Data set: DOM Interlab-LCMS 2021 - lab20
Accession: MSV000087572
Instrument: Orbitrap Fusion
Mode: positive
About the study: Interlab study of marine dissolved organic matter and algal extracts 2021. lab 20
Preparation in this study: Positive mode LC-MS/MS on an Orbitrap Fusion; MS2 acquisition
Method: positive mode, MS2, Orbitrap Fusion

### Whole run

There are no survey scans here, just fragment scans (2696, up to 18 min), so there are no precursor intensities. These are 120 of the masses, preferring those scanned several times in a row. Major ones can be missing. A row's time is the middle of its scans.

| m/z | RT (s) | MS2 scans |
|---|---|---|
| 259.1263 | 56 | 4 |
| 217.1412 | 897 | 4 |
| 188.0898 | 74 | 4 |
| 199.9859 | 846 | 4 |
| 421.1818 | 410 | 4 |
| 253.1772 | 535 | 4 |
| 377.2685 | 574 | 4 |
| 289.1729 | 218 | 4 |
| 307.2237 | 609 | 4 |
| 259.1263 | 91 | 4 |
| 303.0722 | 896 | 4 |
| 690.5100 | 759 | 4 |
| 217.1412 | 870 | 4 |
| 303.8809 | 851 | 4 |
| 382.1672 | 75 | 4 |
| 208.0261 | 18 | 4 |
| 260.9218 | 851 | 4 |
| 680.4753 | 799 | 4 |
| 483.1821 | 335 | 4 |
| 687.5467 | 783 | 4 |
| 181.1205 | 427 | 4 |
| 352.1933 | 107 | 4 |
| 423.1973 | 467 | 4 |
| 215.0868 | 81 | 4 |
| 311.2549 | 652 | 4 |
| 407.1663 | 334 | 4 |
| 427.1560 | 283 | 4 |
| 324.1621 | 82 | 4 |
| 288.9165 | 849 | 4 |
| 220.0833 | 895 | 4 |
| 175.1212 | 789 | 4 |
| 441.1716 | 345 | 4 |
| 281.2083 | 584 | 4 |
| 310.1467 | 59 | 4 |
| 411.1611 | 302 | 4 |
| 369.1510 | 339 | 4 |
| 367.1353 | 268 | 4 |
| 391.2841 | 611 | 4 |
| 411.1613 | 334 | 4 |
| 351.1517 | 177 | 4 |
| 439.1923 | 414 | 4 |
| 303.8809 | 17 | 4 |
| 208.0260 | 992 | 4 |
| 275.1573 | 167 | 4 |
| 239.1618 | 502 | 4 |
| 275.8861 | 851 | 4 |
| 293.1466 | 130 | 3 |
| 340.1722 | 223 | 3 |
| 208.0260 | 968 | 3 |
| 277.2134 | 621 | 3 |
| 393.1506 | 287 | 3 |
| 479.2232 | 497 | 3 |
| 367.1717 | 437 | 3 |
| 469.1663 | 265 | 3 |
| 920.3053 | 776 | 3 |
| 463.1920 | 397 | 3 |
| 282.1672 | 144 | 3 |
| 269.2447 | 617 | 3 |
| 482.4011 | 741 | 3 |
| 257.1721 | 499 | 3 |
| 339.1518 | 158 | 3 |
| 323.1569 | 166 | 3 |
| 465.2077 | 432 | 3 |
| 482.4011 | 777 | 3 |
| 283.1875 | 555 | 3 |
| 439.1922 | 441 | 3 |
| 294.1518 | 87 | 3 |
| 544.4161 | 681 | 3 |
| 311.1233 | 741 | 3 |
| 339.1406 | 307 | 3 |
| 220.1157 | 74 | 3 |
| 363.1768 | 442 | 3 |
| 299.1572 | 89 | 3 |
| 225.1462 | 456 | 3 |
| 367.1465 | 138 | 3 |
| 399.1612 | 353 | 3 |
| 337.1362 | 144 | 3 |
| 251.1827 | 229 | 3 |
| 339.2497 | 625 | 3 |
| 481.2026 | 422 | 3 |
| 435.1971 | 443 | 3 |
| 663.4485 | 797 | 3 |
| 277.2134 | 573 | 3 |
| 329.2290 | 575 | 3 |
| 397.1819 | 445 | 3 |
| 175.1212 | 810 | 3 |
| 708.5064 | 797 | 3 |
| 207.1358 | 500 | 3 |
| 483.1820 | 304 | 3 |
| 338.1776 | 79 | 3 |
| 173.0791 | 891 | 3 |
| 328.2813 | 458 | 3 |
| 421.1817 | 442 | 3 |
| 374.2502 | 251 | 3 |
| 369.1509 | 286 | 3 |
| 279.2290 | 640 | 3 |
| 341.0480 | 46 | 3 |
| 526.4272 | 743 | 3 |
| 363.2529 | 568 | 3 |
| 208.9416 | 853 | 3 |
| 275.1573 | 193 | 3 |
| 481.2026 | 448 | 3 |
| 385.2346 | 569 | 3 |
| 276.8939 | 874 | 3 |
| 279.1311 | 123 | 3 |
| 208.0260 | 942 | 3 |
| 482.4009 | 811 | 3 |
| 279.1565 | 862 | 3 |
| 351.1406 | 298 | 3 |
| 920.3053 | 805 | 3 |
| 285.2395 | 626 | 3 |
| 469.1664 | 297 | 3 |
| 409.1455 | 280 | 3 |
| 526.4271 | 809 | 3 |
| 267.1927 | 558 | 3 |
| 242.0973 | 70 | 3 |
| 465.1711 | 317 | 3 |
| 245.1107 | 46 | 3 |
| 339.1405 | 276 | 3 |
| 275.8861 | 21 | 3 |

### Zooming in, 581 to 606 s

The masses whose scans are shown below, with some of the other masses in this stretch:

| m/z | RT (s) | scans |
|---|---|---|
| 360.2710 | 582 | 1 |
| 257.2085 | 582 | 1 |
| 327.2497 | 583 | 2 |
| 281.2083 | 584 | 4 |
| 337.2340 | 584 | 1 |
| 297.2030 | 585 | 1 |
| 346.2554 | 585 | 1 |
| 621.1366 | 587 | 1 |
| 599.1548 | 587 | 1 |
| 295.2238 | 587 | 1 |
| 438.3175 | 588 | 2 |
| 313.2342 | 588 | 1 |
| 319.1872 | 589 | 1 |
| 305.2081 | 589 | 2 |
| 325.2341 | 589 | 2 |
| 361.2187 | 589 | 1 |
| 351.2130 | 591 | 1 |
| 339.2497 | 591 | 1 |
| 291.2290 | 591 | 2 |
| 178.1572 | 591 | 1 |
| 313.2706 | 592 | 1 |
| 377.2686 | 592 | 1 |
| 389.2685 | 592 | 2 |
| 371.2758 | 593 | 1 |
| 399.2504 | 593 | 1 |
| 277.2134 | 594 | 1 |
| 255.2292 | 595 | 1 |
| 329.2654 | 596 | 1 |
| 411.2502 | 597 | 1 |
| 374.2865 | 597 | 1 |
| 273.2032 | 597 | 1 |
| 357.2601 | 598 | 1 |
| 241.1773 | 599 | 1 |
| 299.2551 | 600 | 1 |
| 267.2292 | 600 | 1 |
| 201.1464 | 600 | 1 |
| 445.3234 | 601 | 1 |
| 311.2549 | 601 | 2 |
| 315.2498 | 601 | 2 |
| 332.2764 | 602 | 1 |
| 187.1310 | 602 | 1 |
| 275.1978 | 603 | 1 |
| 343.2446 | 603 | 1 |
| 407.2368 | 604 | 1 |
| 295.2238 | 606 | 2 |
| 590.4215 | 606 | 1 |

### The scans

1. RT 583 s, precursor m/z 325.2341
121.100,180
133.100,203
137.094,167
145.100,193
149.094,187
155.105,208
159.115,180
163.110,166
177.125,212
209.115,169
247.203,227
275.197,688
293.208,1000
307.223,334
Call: Ion formula C19H33O4+; adduct and structure open. Confidence 1.00.
Peak assignments: 121.100 C9H13+; 133.100 C10H13+ loss of C9H20O4; 137.094 C9H13O+ loss of C10H20O3; 145.100 C11H13+; 149.094 C10H13O+ loss of C9H20O3; 155.105 C9H15O2+ loss of C10H18O2; 159.115 C12H15+; 163.110 C11H15O+ loss of C8H18O3; 177.125 C12H17O+ loss of C7H16O3; 209.115 C12H17O3+ loss of C7H16O; 247.203 C17H27O+ loss of C2H6O3; 275.197 C18H27O2+; 293.208 C18H29O3+ loss of CH4O; 307.223 C19H31O3+ loss of H2O

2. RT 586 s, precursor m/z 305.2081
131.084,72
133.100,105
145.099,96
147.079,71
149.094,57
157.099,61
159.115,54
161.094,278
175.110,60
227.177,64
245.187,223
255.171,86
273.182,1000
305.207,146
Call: Ion formula C19H29O3+; adduct and structure open. Confidence 1.00.
Peak assignments: 131.084 C10H11+ loss of C9H18O3; 133.100 C10H13+ loss of C9H16O3; 145.099 C11H13+ loss of C8H16O3; 147.079 C10H11O+ loss of C9H18O2; 149.094 C10H13O+ loss of C9H16O2; 157.099 C12H13+ loss of C7H16O3; 159.115 C12H15+ loss of C7H14O3; 161.094 C11H13O+ loss of C8H16O2; 175.110 C12H15O+ loss of C7H14O2; 227.177 C17H23+ loss of C2H6O3; 245.187 C17H25O+ loss of C2H4O2; 255.171 C18H23O+; 273.182 C18H25O2+ loss of CH4O; 305.207 precursor

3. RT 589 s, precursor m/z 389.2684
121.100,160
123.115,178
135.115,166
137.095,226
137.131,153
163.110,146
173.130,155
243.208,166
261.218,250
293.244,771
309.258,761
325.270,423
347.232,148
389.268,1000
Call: By mass alone: 173.130 C13H17+, 163.110 C11H15O+, 137.131 C10H17+, 137.095 C9H13O+, 135.115 C10H15+, 123.115 C9H15+, 121.100 C9H13+. Tentative formulas, best first: C21H41O4S+, score 0.33.

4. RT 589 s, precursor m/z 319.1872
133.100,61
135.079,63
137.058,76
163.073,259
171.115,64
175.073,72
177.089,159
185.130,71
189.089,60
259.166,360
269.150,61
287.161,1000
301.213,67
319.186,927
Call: Ion formula C19H27O4+; adduct and structure open. Confidence 0.99.
Peak assignments: 133.100 C10H13+ loss of C9H14O4; 135.079 C9H11O+ loss of C10H16O3; 137.058 C8H9O2+ loss of C11H18O2; 163.073 C10H11O2+ loss of C9H16O2; 171.115 C13H15+ loss of C6H12O4; 175.073 C11H11O2+ loss of C8H16O2; 177.089 C11H13O2+ loss of C8H14O2; 185.130 C14H17+ loss of C5H10O4; 189.089 C12H13O2+ loss of C7H14O2; 259.166 C17H23O2+ loss of C2H4O2; 269.150 C18H21O2+; 287.161 C18H23O3+ loss of CH4O; 319.186 precursor

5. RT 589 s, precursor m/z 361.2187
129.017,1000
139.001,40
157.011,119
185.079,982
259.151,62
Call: [M+H]+, C18H32O7, CCCCOC(=O)CC(O)(CC(=O)OCCCC)C(=O)OCCCC, Tributyl citrate [level 2].
Peak assignments: 129.017 C5H5O4+; 157.011 C6H5O5+; 185.079 C9H13O4+ loss of C9H20O3; 259.151 C13H23O5+ loss of C5H10O2

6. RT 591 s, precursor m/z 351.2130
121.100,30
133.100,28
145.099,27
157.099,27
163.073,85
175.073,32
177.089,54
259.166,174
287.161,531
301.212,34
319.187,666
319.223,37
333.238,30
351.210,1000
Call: C20H31O5+; most likely C20H30O5 as [M+H]+. No structure assigned. Confidence 0.80.
Peak assignments: 121.100 C9H13+; 133.100 C10H13+; 145.099 C11H13+; 157.099 C12H13+ loss of C8H18O5; 163.073 C10H11O2+ loss of C10H20O3; 175.073 C11H11O2+ loss of C9H20O3; 177.089 C11H13O2+ loss of C9H18O3; 259.166 C17H23O2+ loss of C3H8O3; 287.161 C18H23O3+; 319.187 C19H27O4+ loss of CH4O; 351.210 precursor

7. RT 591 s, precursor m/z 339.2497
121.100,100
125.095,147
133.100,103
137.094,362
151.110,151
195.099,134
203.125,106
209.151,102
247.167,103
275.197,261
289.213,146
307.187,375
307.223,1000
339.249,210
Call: C20H35O4+; most likely C20H34O4 as [M+H]+. No structure assigned. Confidence 0.90.
Peak assignments: 121.100 C9H13+; 125.095 C8H13O+; 133.100 C10H13+; 137.094 C9H13O+; 151.110 C10H15O+ loss of C10H20O3; 195.099 C11H15O3+ loss of C9H20O; 203.125 C10H19O4+ loss of C10H16; 209.151 C13H21O2+ loss of C7H14O2; 275.197 C18H27O2+; 289.213 C19H29O2+; 307.223 C19H31O3+ loss of CH4O; 339.249 precursor

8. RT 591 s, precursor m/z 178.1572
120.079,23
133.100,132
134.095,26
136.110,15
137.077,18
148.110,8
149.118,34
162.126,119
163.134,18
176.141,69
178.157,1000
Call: C12H20N+; most likely C12H19N as [M+H]+. No structure assigned. Confidence 0.98. Likely class: Benzene and substituted derivatives.
Peak assignments: 120.079 C8H10N+ loss of C4H10; 133.100 C10H13+ loss of C2H7N; 134.095 C9H12N+ loss of C3H8; 136.110 C9H14N+ loss of C3H6; 148.110 C10H14N+ loss of C2H6; 149.118 C10H15N+•; 162.126 C11H16N+ loss of CH4; 163.134 C11H17N+•; 178.157 precursor
Possible structures for C12H19N [M+H]+ (probability): 2,6-Diisopropylaniline, CC(C)c1cccc(C(C)C)c1N: 31%; something else: 69%

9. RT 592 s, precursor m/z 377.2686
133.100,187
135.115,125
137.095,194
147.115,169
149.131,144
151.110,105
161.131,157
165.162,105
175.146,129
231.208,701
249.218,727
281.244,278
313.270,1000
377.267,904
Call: Tentative formulas, best first: C20H41O4S+, score 0.81. Top candidate: [M+H]+ of C20H40O4S. Assuming C20H41O4S+: fragment formulas: 313.270 C19H37O3+, 281.244 C18H33O2+, 249.218 C17H29O+, 231.208 C17H27+, 175.146 C13H19+, 165.162 C12H21+, 161.131 C12H17+, 151.110 C10H15O+, 149.131 C11H17+, 147.115 C11H15+, 137.095 C9H13O+, 135.115 C10H15+, 133.100 C10H13+.

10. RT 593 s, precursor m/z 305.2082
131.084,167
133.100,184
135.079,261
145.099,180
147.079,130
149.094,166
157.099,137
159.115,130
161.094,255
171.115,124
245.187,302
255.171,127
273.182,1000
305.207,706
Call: Ion formula C19H29O3+; adduct and structure open. Confidence 1.00.
Peak assignments: 131.084 C10H11+ loss of C9H18O3; 133.100 C10H13+ loss of C9H16O3; 135.079 C9H11O+ loss of C10H18O2; 145.099 C11H13+ loss of C8H16O3; 147.079 C10H11O+ loss of C9H18O2; 149.094 C10H13O+ loss of C9H16O2; 157.099 C12H13+ loss of C7H16O3; 159.115 C12H15+ loss of C7H14O3; 161.094 C11H13O+ loss of C8H16O2; 171.115 C13H15+ loss of C6H14O3; 245.187 C17H25O+ loss of C2H4O2; 255.171 C18H23O+; 273.182 C18H25O2+ loss of CH4O; 305.207 precursor

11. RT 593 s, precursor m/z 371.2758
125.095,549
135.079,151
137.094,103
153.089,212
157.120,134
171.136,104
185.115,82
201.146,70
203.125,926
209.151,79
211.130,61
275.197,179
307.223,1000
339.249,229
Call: C21H39O5+; most likely C21H38O5 as [M+H]+. No structure assigned. Confidence 0.96.
Peak assignments: 125.095 C8H13O+; 135.079 C9H11O+; 137.094 C9H13O+; 153.089 C9H13O2+; 157.120 C9H17O2+; 171.136 C10H19O2+; 185.115 C10H17O3+ loss of C11H22O2; 201.146 C11H21O3+ loss of C10H18O2; 203.125 C10H19O4+ loss of C11H20O; 209.151 C13H21O2+ loss of C8H18O3; 211.130 C12H19O3+ loss of C9H20O2; 275.197 C18H27O2+; 307.223 C19H31O3+; 339.249 C20H35O4+ loss of CH4O

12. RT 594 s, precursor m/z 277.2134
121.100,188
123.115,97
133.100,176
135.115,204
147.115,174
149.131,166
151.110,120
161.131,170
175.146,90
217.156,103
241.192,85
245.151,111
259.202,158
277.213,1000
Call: Ion formula C18H29O2+; adduct and structure open. Confidence 1.00.
Peak assignments: 121.100 C9H13+ loss of C9H16O2; 123.115 C9H15+ loss of C9H14O2; 133.100 C10H13+ loss of C8H16O2; 135.115 C10H15+ loss of C8H14O2; 147.115 C11H15+ loss of C7H14O2; 149.131 C11H17+ loss of C7H12O2; 151.110 C10H15O+ loss of C8H14O; 161.131 C12H17+ loss of C6H12O2; 175.146 C13H19+ loss of C5H10O2; 217.156 C15H21O+ loss of C3H8O; 241.192 C18H25+ loss of 2 H2O; 259.202 C18H27O+ loss of H2O; 277.213 precursor

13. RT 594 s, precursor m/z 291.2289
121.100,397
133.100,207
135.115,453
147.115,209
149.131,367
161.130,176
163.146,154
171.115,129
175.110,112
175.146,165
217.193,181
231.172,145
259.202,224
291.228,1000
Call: Tentatively the lipid FA 18:4 methyl ester (C19H30O2, [M+H]+). Confidence 0.56.
Peak assignments: 121.100 C9H13+ loss of C10H18O2; 133.100 C10H13+ loss of C9H18O2; 135.115 C10H15+ loss of C9H16O2; 147.115 C11H15+ loss of C8H16O2; 149.131 C11H17+ loss of C8H14O2; 161.130 C12H17+ loss of C7H14O2; 163.146 C12H19+ loss of C7H12O2; 175.110 C12H15O+ loss of C7H16O; 175.146 C13H19+ loss of C6H12O2; 217.193 C16H25+ loss of C3H6O2; 231.172 C16H23O+ loss of C3H8O; 259.202 C18H27O+ loss of CH4O; 291.228 precursor

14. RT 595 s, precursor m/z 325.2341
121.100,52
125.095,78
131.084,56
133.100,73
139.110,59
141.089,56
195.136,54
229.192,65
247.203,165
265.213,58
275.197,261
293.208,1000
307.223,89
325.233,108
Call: Ion formula C19H33O4+; adduct and structure open. Confidence 1.00.
Peak assignments: 121.100 C9H13+; 125.095 C8H13O+; 131.084 C10H11+; 133.100 C10H13+ loss of C9H20O4; 139.110 C9H15O+ loss of C10H18O3; 141.089 C8H13O2+ loss of C11H20O2; 195.136 C12H19O2+ loss of C7H14O2; 229.192 C17H25+; 247.203 C17H27O+ loss of C2H6O3; 265.213 C17H29O2+ loss of C2H4O2; 275.197 C18H27O2+; 293.208 C18H29O3+ loss of CH4O; 307.223 C19H31O3+ loss of H2O; 325.233 precursor

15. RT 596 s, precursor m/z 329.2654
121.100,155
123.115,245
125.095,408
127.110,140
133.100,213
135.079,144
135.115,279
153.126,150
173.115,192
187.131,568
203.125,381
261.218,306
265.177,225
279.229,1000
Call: C19H37O4+; most likely C19H36O4 as [M+H]+. No structure assigned. Confidence 0.94.
Peak assignments: 121.100 C9H13+; 123.115 C9H15+; 125.095 C8H13O+; 127.110 C8H15O+; 133.100 C10H13+; 135.079 C9H11O+; 135.115 C10H15+; 153.126 C10H17O+ loss of C9H20O3; 173.115 C9H17O3+ loss of C10H20O; 187.131 C10H19O3+ loss of C9H18O; 203.125 C10H19O4+ loss of C9H18; 261.218 C18H29O+; 279.229 C18H31O2+

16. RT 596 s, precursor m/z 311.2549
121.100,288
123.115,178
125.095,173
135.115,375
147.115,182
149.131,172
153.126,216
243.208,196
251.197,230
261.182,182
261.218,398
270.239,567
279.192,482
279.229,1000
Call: Comes out with scan 15, and the two masses fit one molecule, C19H36O4, as [M+H]+ there and [M+H-H2O]+ here. So this ion is probably C19H35O3+.
Peak assignments: 121.100 C9H13+ loss of C10H22O3; 123.115 C9H15+ loss of C10H20O3; 125.095 C8H13O+ loss of C11H22O2; 135.115 C10H15+ loss of C9H20O3; 147.115 C11H15+; 149.131 C11H17+ loss of C8H18O3; 153.126 C10H17O+ loss of C9H18O2; 243.208 C18H27+; 251.197 C16H27O2+ loss of C3H8O; 261.218 C18H29O+; 279.229 C18H31O2+ loss of CH4O

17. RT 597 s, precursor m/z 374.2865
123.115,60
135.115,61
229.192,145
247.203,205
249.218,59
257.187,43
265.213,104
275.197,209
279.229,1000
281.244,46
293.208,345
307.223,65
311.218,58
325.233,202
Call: Ion formula C20H40NO5+; adduct and structure open. Confidence 1.00.
Peak assignments: 123.115 C9H15+; 135.115 C10H15+; 229.192 C17H25+; 247.203 C17H27O+; 249.218 C17H29O+; 257.187 C18H25O+; 265.213 C17H29O2+; 275.197 C18H27O2+; 279.229 C18H31O2+; 281.244 C18H33O2+ loss of C2H7NO3; 293.208 C18H29O3+; 307.223 C19H31O3+; 311.218 C18H31O4+; 325.233 C19H33O4+

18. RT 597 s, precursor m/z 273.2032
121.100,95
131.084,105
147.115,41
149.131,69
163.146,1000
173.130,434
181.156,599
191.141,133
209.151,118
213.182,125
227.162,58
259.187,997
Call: C15H29O4+; most likely C15H28O4 as [M+H]+. No structure assigned. Confidence 0.95.
Peak assignments: 121.100 C9H13+; 131.084 C10H11+; 147.115 C11H15+; 149.131 C11H17+; 163.146 C12H19+; 173.130 C13H17+; 181.156 C12H21O+ loss of C3H8O3; 191.141 C13H19O+; 209.151 C13H21O2+; 213.182 C13H25O2+ loss of C2H4O2; 227.162 C13H23O3+ loss of C2H6O; 259.187 C14H27O4+ loss of CH2
Possible structures for C15H28O4 [M+H]+ (probability): Dimethyl brassylate, COC(=O)CCCCCCCCCCCC(=O)OC: 15%; something else: 85%

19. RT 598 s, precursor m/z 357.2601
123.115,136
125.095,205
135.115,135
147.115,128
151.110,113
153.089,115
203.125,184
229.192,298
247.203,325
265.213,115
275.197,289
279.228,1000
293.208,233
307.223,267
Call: C20H37O5+; most likely C20H36O5 as [M+H]+. No structure assigned. Confidence 0.97.
Peak assignments: 123.115 C9H15+; 125.095 C8H13O+; 135.115 C10H15+; 147.115 C11H15+; 151.110 C10H15O+; 153.089 C9H13O2+; 203.125 C10H19O4+ loss of C10H18O; 229.192 C17H25+; 247.203 C17H27O+; 265.213 C17H29O2+ loss of C3H8O3; 275.197 C18H27O2+; 279.228 C18H31O2+ loss of C2H6O3; 293.208 C18H29O3+; 307.223 C19H31O3+

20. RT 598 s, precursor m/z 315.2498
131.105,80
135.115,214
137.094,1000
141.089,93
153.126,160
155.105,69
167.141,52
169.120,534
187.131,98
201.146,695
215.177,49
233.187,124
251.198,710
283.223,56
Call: Ion formula C18H35O4+; adduct and structure open. Confidence 0.99.
Peak assignments: 131.105 C7H15O2+ loss of C11H20O2; 135.115 C10H15+; 137.094 C9H13O+; 141.089 C8H13O2+ loss of C10H22O2; 153.126 C10H17O+ loss of C8H18O3; 155.105 C9H15O2+ loss of C9H20O2; 167.141 C11H19O+ loss of C7H16O3; 169.120 C10H17O2+ loss of C8H18O2; 187.131 C10H19O3+ loss of C8H16O; 201.146 C11H21O3+ loss of C7H14O; 215.177 C16H23+; 233.187 C16H25O+; 251.198 C16H27O2+; 283.223 C17H31O3+ loss of CH4O

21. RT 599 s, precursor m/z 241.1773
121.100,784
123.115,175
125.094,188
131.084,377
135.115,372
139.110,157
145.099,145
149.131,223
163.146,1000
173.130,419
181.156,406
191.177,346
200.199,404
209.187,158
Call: Ion formula C14H25O3+; adduct and structure open. Confidence 0.98.
Peak assignments: 121.100 C9H13+ loss of C5H12O3; 123.115 C9H15+ loss of C5H10O3; 125.094 C8H13O+ loss of C6H12O2; 131.084 C10H11+; 135.115 C10H15+ loss of C4H10O3; 139.110 C9H15O+ loss of C5H10O2; 145.099 C11H13+; 149.131 C11H17+ loss of C3H8O3; 163.146 C12H19+ loss of C2H6O3; 173.130 C13H17+; 181.156 C12H21O+ loss of C2H4O2

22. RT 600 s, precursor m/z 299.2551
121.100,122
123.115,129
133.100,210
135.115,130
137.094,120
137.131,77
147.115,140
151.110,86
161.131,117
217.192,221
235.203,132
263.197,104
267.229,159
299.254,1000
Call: Ion formula C18H35O3+; adduct and structure open. Confidence 0.99.
Peak assignments: 121.100 C9H13+; 123.115 C9H15+ loss of C9H20O3; 133.100 C10H13+; 135.115 C10H15+; 137.094 C9H13O+; 137.131 C10H17+ loss of C8H18O3; 147.115 C11H15+; 151.110 C10H15O+; 161.131 C12H17+; 217.192 C16H25+; 235.203 C16H27O+; 267.229 C17H31O2+ loss of CH4O; 299.254 precursor

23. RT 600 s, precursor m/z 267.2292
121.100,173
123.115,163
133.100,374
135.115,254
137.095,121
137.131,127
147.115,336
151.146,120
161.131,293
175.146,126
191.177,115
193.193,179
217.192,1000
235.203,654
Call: Ion formula C17H31O2+; adduct and structure open. Confidence 1.00. Likely class: Fatty Acyls.
Peak assignments: 121.100 C9H13+ loss of C8H18O2; 123.115 C9H15+ loss of C8H16O2; 133.100 C10H13+; 135.115 C10H15+ loss of C7H16O2; 137.095 C9H13O+ loss of C8H18O; 137.131 C10H17+ loss of C7H14O2; 151.146 C11H19+ loss of C6H12O2; 191.177 C14H23+ loss of C3H8O2; 193.193 C14H25+ loss of C3H6O2; 217.192 C16H25+; 235.203 C16H27O+ loss of CH4O

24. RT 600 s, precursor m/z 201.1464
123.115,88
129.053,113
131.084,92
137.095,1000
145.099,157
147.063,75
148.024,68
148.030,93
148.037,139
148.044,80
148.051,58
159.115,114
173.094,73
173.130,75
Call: C11H21O3+; most likely C11H20O3 as [M+H]+. No structure assigned. Confidence 0.86.
Peak assignments: 123.115 C9H15+ loss of C2H6O3; 129.053 C6H9O3+ loss of C5H12; 131.084 C10H11+; 137.095 C9H13O+

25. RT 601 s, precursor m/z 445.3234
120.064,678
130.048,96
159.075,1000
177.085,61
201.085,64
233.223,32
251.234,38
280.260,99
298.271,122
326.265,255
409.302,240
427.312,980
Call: C23H45N2O6+; most likely C23H44N2O6 as [M+H]+. No structure assigned. Confidence 0.99.
Peak assignments: 120.064 C4H10NO3+; 130.048 C5H8NO3+; 159.075 C6H11N2O3+; 177.085 C6H13N2O4+; 201.085 C8H13N2O4+; 280.260 C18H34NO+ loss of C5H11NO5; 298.271 C18H36NO2+ loss of C5H9NO4; 326.265 C19H36NO3+ loss of C4H9NO3; 409.302 C23H41N2O4+ loss of 2 H2O; 427.312 C23H43N2O5+ loss of H2O

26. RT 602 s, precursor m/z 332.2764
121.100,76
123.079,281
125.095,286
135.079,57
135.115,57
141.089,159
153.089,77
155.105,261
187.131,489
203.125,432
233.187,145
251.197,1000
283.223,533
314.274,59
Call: C18H38NO4+; most likely C18H34O4 as [M+NH4]+. No structure assigned. Confidence 0.98.
Peak assignments: 121.100 C9H13+; 123.079 C8H11O+; 125.095 C8H13O+; 135.079 C9H11O+; 135.115 C10H15+; 141.089 C8H13O2+; 153.089 C9H13O2+; 155.105 C9H15O2+; 187.131 C10H19O3+ loss of C8H19NO; 203.125 C10H19O4+ loss of C8H19N; 233.187 C16H25O+; 251.197 C16H27O2+; 283.223 C17H31O3+

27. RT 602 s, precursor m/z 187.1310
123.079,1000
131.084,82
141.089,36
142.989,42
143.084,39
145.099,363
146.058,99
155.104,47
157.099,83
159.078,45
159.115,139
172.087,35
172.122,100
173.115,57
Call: C10H19O3+; most likely C10H18O3 as [M+H]+. No structure assigned. Confidence 0.73.
Peak assignments: 123.079 C8H11O+; 155.104 C9H15O2+ loss of CH4O; 173.115 C9H17O3+ loss of CH2

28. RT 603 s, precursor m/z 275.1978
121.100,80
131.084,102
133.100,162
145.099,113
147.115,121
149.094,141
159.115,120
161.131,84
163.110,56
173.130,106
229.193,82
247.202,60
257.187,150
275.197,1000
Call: Ion formula C18H27O2+; adduct and structure open. Confidence 1.00.
Peak assignments: 121.100 C9H13+ loss of C9H14O2; 131.084 C10H11+ loss of C8H16O2; 133.100 C10H13+ loss of C8H14O2; 145.099 C11H13+ loss of C7H14O2; 147.115 C11H15+ loss of C7H12O2; 149.094 C10H13O+ loss of C8H14O; 159.115 C12H15+ loss of C6H12O2; 161.131 C12H17+ loss of C6H10O2; 163.110 C11H15O+ loss of C7H12O; 173.130 C13H17+ loss of C5H10O2; 229.193 C17H25+ loss of CH2O2; 247.202 C17H27O+ loss of CO; 257.187 C18H25O+ loss of H2O; 275.197 precursor

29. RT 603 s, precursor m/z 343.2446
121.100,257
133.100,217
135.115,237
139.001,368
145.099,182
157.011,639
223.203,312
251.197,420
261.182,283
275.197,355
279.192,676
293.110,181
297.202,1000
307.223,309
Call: C19H35O5+; most likely C19H34O5 as [M+H]+. No structure assigned. Confidence 0.86.
Peak assignments: 121.100 C9H13+; 133.100 C10H13+; 135.115 C10H15+; 145.099 C11H13+; 223.203 C15H27O+ loss of C4H8O4; 251.197 C16H27O2+ loss of C3H8O3; 261.182 C17H25O2+; 275.197 C18H27O2+; 279.192 C17H27O3+; 297.202 C17H29O4+ loss of C2H6O; 307.223 C19H31O3+ loss of 2 H2O

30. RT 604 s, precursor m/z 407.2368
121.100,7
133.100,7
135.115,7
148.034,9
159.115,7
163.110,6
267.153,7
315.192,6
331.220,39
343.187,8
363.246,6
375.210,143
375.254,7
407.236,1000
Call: C21H36NaO6+; most likely C21H36O6 as [M+Na]+. No structure assigned. Confidence 0.76.
Peak assignments: 121.100 C9H13+; 133.100 C10H13+; 135.115 C10H15+; 159.115 C12H15+; 267.153 C13H24NaO4+ loss of C8H12O2; 315.192 C20H27O3+; 331.220 C19H32NaO3+ loss of C2H4O3; 375.210 C20H32NaO5+ loss of CH4O; 407.236 precursor

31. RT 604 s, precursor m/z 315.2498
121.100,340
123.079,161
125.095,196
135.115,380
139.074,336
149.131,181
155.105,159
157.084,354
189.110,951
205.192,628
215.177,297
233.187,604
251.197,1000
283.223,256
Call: Elutes with scan 26, and the two masses fit one molecule, C18H34O4, as [M+NH4]+ there and [M+H]+ here. So this ion is probably C18H35O4+.
Peak assignments: 121.100 C9H13+; 123.079 C8H11O+; 125.095 C8H13O+ loss of C10H22O3; 135.115 C10H15+; 139.074 C8H11O2+; 149.131 C11H17+; 155.105 C9H15O2+ loss of C9H20O2; 157.084 C8H13O3+ loss of C10H22O; 189.110 C9H17O4+ loss of C9H18; 205.192 C15H25+; 215.177 C16H23+; 233.187 C16H25O+; 251.197 C16H27O2+; 283.223 C17H31O3+ loss of CH4O

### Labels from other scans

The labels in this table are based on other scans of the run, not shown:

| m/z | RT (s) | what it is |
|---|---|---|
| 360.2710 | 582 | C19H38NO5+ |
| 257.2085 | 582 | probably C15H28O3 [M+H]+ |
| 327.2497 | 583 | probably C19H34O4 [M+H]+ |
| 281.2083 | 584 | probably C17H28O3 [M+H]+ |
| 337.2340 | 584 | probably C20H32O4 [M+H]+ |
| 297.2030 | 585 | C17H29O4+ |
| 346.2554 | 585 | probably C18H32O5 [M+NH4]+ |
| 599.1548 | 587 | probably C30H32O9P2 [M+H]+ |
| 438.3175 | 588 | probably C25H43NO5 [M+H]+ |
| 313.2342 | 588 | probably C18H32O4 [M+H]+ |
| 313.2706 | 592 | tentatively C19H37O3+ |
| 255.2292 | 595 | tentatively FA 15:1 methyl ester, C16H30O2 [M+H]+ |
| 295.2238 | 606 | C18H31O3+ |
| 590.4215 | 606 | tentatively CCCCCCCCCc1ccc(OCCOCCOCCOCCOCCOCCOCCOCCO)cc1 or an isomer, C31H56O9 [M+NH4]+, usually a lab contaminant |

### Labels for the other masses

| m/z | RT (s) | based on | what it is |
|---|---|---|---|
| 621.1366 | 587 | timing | probably [M+Na]+ of the molecule that gives 599.1548 (C30H32O9P2) |
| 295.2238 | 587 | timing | probably [M+H-H2O]+ of the molecule that gives 313.2342 (C18H32O4) |
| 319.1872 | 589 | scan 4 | C19H27O4+ |
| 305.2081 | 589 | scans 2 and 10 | C19H29O3+ |
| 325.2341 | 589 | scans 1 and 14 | C19H33O4+ |
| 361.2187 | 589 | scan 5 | putatively Tributyl citrate, C18H32O7 [M+H]+, usually a lab contaminant |
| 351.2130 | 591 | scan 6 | probably C20H30O5 [M+H]+ |
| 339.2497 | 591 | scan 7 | probably C20H34O4 [M+H]+ |
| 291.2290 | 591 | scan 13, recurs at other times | tentatively FA 18:4 methyl ester, C19H30O2 [M+H]+ (perhaps background, or a peak's tail) |
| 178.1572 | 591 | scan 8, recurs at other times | probably C12H19N [M+H]+ (perhaps background, or a peak's tail) |
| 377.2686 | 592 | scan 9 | unassigned |
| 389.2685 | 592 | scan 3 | unassigned |
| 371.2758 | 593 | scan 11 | probably C21H38O5 [M+H]+ |
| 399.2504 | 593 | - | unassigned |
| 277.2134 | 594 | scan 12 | C18H29O2+ |
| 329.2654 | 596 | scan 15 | probably C19H36O4 [M+H]+ |
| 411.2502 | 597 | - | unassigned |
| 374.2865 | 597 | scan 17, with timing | probably [M+NH4]+ of the molecule that gives 357.2601 (C20H36O5) |
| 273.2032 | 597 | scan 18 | probably C15H28O4 [M+H]+ |
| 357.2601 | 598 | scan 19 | probably C20H36O5 [M+H]+ |
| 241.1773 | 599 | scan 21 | C14H25O3+ |
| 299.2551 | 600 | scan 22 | C18H35O3+ |
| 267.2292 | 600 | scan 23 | C17H31O2+ |
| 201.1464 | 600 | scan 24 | probably C11H20O3 [M+H]+ |
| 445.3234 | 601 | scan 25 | probably C23H44N2O6 [M+H]+ |
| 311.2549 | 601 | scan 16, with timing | probably [M+H-H2O]+ of the molecule that gives 329.2654 (C19H36O4) |
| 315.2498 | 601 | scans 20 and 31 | probably C18H34O4 [M+H]+ |
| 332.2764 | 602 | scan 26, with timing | probably [M+NH4]+ of the molecule that gives 315.2498 (C18H34O4) |
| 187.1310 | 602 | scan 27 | probably C10H18O3 [M+H]+ |
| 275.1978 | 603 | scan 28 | C18H27O2+ |
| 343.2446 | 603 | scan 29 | probably C19H34O5 [M+H]+ |
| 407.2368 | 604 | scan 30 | probably C21H36O6 [M+Na]+ |

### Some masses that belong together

- At 587 s, 2 masses probably come from one molecule, C30H32O9P2: 599.1548 [M+H]+ and 621.1366 [M+Na]+.
- At 588 s, 2 masses probably come from one molecule, C18H32O4: 313.2342 [M+H]+ and 295.2238 [M+H-H2O]+.
- At 596 s, 2 masses probably come from one molecule, C19H36O4: 329.2654 [M+H]+ and 311.2549 [M+H-H2O]+.
- At 598 s, 2 masses probably come from one molecule, C20H36O5: 357.2601 [M+H]+ and 374.2865 [M+NH4]+.
- At 601 s, 2 masses probably come from one molecule, C18H34O4: 315.2498 [M+H]+ and 332.2764 [M+NH4]+.